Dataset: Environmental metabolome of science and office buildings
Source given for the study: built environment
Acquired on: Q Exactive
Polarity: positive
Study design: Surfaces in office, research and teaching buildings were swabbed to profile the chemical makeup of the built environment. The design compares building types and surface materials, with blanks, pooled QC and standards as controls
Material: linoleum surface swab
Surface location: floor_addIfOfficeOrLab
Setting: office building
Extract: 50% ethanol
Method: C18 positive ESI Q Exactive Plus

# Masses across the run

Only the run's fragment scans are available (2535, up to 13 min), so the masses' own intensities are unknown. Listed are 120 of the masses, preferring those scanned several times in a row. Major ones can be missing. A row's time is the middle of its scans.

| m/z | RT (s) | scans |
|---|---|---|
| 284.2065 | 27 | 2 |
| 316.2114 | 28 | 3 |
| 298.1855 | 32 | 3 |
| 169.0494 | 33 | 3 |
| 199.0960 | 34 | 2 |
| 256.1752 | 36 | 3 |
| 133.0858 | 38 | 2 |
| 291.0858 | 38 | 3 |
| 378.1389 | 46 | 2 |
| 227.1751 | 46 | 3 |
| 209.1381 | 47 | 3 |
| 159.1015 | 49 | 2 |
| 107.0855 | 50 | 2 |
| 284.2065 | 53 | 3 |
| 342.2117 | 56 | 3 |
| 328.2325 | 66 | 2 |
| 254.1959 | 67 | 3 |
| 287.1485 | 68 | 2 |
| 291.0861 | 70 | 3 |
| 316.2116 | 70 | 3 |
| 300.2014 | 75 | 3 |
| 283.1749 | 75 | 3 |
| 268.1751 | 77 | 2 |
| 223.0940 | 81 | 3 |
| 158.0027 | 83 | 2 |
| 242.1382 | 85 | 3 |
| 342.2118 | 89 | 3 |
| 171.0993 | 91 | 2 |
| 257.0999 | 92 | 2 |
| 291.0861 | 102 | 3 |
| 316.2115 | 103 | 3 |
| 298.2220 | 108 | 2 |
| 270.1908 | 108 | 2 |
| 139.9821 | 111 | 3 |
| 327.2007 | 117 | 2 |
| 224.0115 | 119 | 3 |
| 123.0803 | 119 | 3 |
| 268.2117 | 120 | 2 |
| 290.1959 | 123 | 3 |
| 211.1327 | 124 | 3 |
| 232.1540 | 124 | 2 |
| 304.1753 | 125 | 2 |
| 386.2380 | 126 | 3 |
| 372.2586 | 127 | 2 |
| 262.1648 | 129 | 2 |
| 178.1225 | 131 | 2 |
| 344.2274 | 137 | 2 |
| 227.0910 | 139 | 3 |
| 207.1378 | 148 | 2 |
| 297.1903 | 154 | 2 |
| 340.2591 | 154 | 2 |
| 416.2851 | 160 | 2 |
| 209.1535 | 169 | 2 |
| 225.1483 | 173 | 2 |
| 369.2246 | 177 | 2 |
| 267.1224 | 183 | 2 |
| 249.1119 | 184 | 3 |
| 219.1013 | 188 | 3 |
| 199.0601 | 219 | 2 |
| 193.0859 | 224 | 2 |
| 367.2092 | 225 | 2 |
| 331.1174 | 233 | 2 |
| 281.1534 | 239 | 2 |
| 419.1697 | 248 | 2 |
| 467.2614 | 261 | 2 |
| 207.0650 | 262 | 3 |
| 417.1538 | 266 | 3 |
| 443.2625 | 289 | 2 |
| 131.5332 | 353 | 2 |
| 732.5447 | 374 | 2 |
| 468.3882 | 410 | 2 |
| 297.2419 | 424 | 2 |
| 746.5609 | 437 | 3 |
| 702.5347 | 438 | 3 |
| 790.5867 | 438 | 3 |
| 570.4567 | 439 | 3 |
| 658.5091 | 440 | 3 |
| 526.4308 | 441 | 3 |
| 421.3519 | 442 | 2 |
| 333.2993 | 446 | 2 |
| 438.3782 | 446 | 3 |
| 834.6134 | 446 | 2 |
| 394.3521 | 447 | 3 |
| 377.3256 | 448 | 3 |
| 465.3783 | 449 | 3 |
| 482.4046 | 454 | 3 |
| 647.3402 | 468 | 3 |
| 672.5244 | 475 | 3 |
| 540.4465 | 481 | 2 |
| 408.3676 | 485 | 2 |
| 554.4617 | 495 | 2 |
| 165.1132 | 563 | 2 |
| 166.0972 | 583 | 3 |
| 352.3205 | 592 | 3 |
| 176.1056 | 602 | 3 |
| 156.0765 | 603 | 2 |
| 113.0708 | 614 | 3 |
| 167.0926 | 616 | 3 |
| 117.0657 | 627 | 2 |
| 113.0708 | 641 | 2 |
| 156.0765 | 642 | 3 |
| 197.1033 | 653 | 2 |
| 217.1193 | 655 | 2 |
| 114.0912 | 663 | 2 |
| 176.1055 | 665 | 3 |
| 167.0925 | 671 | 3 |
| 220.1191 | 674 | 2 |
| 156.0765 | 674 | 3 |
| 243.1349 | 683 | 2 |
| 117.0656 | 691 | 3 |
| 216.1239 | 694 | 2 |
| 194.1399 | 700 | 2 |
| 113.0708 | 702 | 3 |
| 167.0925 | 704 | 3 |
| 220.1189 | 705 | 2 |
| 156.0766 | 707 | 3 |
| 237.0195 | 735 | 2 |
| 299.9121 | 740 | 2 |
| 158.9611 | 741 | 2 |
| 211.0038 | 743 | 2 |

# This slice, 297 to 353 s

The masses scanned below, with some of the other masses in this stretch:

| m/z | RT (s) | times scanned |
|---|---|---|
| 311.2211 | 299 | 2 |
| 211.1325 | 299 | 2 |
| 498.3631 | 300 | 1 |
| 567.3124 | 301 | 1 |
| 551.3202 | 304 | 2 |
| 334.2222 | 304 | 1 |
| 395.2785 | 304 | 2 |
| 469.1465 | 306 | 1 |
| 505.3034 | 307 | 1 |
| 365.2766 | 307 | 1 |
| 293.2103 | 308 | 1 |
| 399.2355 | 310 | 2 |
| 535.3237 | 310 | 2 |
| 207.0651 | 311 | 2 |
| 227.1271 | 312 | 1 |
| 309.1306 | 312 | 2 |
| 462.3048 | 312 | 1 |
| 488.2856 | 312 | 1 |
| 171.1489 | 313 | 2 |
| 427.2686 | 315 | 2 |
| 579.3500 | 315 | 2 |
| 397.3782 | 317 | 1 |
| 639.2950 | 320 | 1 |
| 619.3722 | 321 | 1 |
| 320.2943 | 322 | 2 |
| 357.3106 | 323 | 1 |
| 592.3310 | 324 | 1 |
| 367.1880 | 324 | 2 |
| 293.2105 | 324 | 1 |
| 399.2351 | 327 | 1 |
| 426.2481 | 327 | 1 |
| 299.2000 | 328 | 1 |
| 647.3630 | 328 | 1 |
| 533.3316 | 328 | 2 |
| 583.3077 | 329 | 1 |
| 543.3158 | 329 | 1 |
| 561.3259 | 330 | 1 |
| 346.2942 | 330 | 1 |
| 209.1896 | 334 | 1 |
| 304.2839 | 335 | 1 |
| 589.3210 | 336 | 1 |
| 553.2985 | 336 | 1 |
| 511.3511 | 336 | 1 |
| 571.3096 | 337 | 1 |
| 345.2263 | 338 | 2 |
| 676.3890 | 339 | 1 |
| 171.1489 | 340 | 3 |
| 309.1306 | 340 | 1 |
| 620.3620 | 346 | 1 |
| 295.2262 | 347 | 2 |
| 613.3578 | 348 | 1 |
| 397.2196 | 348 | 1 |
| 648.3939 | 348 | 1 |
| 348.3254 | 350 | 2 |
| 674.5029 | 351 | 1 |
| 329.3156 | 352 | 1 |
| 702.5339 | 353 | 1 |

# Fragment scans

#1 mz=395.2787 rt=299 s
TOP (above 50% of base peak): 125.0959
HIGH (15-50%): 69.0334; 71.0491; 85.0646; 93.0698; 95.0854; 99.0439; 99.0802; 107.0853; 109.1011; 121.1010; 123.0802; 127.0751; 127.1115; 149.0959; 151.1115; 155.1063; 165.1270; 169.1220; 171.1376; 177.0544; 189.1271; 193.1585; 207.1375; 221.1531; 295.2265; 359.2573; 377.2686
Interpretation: Ion formula C23H39O5+; adduct and structure open. (p = 0.98)

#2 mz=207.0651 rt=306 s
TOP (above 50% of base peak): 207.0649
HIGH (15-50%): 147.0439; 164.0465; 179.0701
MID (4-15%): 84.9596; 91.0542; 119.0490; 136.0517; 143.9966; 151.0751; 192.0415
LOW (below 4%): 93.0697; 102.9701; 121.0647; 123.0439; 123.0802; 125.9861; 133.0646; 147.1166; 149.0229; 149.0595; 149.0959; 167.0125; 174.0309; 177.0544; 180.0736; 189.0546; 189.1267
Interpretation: Ion formula C11H11O4+; adduct and structure open. (p = 1.00)

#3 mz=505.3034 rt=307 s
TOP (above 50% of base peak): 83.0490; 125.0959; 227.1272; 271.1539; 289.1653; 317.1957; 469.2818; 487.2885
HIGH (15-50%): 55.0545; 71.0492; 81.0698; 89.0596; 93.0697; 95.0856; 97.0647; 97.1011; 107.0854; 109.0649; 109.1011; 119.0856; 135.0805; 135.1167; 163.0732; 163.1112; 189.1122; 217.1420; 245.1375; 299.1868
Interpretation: Neutral losses: 2 H2O to 469.2818. Fragments with one fitting formula: 135.1167 C10H15+, 125.0959 C8H13O+, 107.0854 C8H11+, 97.1011 C7H13+, 83.0490 C5H7O+.

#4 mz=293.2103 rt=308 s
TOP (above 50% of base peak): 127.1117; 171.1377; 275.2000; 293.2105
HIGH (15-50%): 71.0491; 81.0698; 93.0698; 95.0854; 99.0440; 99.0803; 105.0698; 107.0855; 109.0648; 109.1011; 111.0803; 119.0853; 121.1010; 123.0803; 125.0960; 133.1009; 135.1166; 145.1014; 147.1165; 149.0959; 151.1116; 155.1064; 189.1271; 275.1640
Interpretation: Ion formula C18H29O3+; adduct and structure open. (p = 1.00)

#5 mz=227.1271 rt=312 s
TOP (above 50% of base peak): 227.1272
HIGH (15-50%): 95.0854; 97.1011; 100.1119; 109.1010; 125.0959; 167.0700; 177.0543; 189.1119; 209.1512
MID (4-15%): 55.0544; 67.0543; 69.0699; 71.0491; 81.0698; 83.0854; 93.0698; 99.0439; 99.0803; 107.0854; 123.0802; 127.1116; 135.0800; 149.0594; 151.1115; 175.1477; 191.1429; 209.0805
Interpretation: Ion formula C12H19O4+; adduct and structure open. (p = 0.99)

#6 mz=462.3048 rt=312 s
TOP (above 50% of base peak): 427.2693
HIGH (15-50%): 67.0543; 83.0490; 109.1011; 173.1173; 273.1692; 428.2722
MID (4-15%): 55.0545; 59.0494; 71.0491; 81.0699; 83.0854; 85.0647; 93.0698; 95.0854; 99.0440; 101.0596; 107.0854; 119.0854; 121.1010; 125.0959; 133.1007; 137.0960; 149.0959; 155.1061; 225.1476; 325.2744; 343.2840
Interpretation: Tentative composition C23H44NO8+. This ion alone may not settle the call. (p = 0.58)

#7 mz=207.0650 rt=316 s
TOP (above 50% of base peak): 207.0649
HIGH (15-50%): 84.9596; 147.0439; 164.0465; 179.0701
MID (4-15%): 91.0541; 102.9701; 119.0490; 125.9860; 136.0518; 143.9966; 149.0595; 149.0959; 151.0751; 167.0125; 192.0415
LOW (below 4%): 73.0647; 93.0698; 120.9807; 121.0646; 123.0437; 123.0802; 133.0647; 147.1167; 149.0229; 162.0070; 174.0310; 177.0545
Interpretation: Ion C11H11O4+, likely [M+H]+ of C11H10O4; structure open. (p = 0.96)

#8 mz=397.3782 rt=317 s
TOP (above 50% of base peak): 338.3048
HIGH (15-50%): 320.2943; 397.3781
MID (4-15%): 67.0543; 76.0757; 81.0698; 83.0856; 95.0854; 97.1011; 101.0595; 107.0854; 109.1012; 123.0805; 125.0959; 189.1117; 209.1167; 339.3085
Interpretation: Neutral losses: C3H9N to 338.3048. Tentative composition C24H49N2O2+. (p = 0.62)

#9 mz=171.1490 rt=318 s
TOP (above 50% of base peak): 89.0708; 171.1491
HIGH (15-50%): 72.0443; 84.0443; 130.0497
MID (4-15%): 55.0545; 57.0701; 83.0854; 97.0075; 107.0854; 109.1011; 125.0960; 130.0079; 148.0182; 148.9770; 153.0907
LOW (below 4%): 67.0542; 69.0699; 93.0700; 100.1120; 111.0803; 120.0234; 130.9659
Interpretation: Ion C9H19N2O+, likely [M+H]+ of C9H18N2O; structure open. (p = 0.91).
Structure candidates for C9H18N2O [M+H]+, most likely first: 14% 3-Cyclohexyl-1,1-dimethylurea, CN(C)C(=O)NC1CCCCC1; 86% not listed

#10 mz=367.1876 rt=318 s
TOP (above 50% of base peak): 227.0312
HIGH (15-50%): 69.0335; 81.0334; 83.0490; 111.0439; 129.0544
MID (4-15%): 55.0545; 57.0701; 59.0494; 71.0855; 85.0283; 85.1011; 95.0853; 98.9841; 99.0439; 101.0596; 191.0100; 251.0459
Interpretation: Tentative composition C16H32O7P+. This spectrum alone may not be enough to confirm it. (p = 0.53)

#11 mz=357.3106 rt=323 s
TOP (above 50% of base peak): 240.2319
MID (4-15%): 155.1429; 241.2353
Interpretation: Ion formula C20H41N2O3+; adduct and structure open. (p = 0.98)

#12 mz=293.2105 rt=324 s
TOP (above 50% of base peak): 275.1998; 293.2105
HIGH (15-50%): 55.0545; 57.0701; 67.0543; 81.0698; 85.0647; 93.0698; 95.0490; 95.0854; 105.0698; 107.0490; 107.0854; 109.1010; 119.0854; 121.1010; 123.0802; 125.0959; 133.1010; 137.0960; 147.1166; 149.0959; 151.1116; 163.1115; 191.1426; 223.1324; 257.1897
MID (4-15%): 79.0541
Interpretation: Ion formula C18H29O3+; adduct and structure open. (p = 1.00)

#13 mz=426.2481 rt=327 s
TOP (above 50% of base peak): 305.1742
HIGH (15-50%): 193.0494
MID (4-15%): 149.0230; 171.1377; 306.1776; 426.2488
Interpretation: Ion C22H36NO7+, likely [M+NH4]+ of C22H32O7; structure open. (p = 0.81)

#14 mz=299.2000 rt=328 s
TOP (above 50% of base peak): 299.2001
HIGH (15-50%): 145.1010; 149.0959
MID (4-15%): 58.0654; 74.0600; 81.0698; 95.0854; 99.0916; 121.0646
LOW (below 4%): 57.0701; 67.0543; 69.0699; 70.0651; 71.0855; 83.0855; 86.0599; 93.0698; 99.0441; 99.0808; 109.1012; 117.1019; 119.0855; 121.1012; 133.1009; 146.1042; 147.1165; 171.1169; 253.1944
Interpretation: Ion formula C20H27O2+; adduct and structure open. (p = 0.99).
Structure candidates for C20H26O2 [M+H]+, most likely first: 8% CC(C=CC1=CCC2CC1C2(C)C)=CC=CC(C)=CC(=O)O; 5% 3,4-didehydroretinoic acid, CC(C=CC1=C(C)C=CCC1(C)C)=CC=CC(C)=CC(=O)O; 5% CC(C=Cc1c(C)ccc(C)c1C)=CCCC(C)=CC(=O)O; 82% not listed

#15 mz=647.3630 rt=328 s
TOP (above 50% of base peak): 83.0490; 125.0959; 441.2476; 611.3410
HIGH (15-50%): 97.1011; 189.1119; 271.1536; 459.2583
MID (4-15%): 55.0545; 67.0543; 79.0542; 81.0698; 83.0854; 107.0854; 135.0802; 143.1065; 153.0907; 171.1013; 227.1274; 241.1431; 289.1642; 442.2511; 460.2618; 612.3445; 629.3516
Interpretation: The ion is best explained as C32H55O13+.

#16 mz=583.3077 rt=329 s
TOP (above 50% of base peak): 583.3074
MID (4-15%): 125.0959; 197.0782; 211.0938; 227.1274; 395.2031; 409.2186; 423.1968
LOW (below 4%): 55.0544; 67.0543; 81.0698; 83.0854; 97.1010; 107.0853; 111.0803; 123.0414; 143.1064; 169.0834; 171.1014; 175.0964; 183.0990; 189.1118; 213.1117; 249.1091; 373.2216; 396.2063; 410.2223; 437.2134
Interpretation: Tentative composition C28H48NaO11+.

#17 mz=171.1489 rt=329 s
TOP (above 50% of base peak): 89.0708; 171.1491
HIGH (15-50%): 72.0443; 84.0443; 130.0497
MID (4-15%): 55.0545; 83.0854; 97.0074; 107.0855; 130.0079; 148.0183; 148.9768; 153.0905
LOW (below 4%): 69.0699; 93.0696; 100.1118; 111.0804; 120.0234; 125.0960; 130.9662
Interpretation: Ion C9H19N2O+, likely [M+H]+ of C9H18N2O; structure open. (p = 0.91).
Structure candidates for C9H18N2O [M+H]+, most likely first: 14% 3-Cyclohexyl-1,1-dimethylurea, CN(C)C(=O)NC1CCCCC1; 86% not listed

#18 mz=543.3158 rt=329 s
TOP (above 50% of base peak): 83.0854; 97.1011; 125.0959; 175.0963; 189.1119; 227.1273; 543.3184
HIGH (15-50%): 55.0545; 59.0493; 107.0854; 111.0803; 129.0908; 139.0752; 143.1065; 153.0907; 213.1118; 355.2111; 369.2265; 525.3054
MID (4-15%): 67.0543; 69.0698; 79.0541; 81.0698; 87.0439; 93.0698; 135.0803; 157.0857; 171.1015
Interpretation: Neutral losses: H2O to 525.3054. Tentative composition C28H47O10+. This scan alone may not settle the call. (p = 0.86)

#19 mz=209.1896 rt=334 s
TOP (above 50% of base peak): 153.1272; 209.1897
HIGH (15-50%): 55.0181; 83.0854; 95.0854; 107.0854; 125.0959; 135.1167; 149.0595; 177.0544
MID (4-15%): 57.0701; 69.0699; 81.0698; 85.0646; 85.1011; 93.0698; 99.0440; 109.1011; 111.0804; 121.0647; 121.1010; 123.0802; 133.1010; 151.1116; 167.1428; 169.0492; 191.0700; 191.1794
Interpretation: Ion formula C14H25O+; adduct and structure open. (p = 1.00)

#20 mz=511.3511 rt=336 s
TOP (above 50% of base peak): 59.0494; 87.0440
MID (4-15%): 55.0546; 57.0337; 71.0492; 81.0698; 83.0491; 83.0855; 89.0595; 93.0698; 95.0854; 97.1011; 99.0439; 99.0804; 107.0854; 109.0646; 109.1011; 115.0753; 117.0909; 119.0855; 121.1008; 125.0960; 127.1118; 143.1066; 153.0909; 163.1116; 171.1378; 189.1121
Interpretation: Fragments with one fitting formula: 125.0960 C8H13O+, 117.0909 C6H13O2+, 115.0753 C6H11O2+, 87.0440 C4H7O2+, 59.0494 C3H7O+. Tentative formulas, best first: C31H47N2O4+ 0.12.

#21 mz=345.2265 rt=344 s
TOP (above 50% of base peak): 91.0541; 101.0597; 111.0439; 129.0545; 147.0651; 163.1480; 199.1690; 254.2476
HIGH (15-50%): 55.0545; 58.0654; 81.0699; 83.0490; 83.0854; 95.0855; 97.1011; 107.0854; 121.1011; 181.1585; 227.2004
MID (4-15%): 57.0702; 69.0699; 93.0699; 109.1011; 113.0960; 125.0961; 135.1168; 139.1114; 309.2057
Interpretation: Ion C18H33O6+, likely [M+H]+ of C18H32O6; structure open. (p = 0.96).
Structure candidates for C18H32O6 [M+H]+, most likely first: 12% O=C(O)CCCCCCCCCCCOC(=O)CCCCC(=O)O (in silico); 88% not listed

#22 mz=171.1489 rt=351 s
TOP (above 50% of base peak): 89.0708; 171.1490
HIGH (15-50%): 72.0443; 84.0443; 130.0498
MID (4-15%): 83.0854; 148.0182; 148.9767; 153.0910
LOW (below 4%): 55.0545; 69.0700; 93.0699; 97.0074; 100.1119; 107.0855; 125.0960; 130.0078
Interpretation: Ion C9H19N2O+, likely [M+H]+ of C9H18N2O; structure open. (p = 0.92).
Structure candidates for C9H18N2O [M+H]+, most likely first: 14% 3-Cyclohexyl-1,1-dimethylurea, CN(C)C(=O)NC1CCCCC1; 86% not listed

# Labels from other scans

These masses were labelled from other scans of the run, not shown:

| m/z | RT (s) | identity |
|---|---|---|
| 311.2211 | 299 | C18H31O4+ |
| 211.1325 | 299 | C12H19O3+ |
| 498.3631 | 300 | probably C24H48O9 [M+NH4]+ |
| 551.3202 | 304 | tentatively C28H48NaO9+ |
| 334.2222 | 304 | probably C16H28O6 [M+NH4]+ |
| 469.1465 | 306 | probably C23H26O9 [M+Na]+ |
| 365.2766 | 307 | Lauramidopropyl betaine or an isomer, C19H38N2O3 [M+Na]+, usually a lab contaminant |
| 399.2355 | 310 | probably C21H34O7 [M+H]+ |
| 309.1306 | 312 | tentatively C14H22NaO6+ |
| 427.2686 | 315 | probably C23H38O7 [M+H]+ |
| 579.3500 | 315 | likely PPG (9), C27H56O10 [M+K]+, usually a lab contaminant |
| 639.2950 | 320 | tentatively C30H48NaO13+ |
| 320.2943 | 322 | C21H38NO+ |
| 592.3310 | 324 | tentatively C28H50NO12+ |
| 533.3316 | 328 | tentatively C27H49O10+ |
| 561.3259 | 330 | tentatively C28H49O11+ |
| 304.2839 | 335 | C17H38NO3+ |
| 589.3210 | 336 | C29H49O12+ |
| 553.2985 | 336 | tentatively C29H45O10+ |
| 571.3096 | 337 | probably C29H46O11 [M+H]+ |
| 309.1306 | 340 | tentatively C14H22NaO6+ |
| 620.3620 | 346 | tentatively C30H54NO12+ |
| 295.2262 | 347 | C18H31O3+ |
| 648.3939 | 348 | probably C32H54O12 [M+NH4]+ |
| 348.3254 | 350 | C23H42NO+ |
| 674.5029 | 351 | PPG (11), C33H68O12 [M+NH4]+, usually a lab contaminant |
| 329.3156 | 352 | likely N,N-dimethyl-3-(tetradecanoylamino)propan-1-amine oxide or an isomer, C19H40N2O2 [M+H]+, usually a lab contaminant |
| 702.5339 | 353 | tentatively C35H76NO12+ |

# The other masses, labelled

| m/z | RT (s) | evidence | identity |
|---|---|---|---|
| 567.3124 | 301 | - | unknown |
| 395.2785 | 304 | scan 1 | C23H39O5+ |
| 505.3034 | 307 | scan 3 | unknown |
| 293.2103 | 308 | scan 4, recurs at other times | C18H29O3+ (perhaps background, or a peak's tail) |
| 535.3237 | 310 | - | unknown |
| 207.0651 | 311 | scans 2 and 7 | probably C11H10O4 [M+H]+ |
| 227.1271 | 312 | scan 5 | C12H19O4+ |
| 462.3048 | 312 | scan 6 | tentatively C23H44NO8+ |
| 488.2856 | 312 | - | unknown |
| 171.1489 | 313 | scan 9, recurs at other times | probably C9H18N2O [M+H]+ (perhaps background, or a peak's tail) |
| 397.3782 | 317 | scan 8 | tentatively C24H49N2O2+ |
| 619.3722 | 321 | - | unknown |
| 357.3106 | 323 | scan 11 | C20H41N2O3+ |
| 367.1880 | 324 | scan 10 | tentatively C16H32O7P+ |
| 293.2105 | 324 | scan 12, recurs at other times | C18H29O3+ (perhaps background, or a peak's tail) |
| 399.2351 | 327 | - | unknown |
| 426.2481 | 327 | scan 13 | probably C22H32O7 [M+NH4]+ |
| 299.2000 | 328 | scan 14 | C20H27O2+ |
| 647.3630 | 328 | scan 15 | C32H55O13+ |
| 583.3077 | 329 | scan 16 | tentatively C28H48NaO11+ |
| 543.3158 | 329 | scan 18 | tentatively C28H47O10+ |
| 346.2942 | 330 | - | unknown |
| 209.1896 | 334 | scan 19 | C14H25O+ |
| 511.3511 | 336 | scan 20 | unknown |
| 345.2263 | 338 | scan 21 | probably C18H32O6 [M+H]+ |
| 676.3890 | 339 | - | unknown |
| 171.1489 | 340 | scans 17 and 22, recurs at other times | probably C9H18N2O [M+H]+ (perhaps background, or a peak's tail) |
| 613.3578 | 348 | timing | probably [M+H-H2O]+ of the molecule that gives 648.3939 (C32H54O12) |
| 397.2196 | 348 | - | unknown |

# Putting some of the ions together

- At 348 s, 2 masses probably come from one molecule, C32H54O12: 648.3939 [M+NH4]+ and 613.3578 [M+H-H2O]+.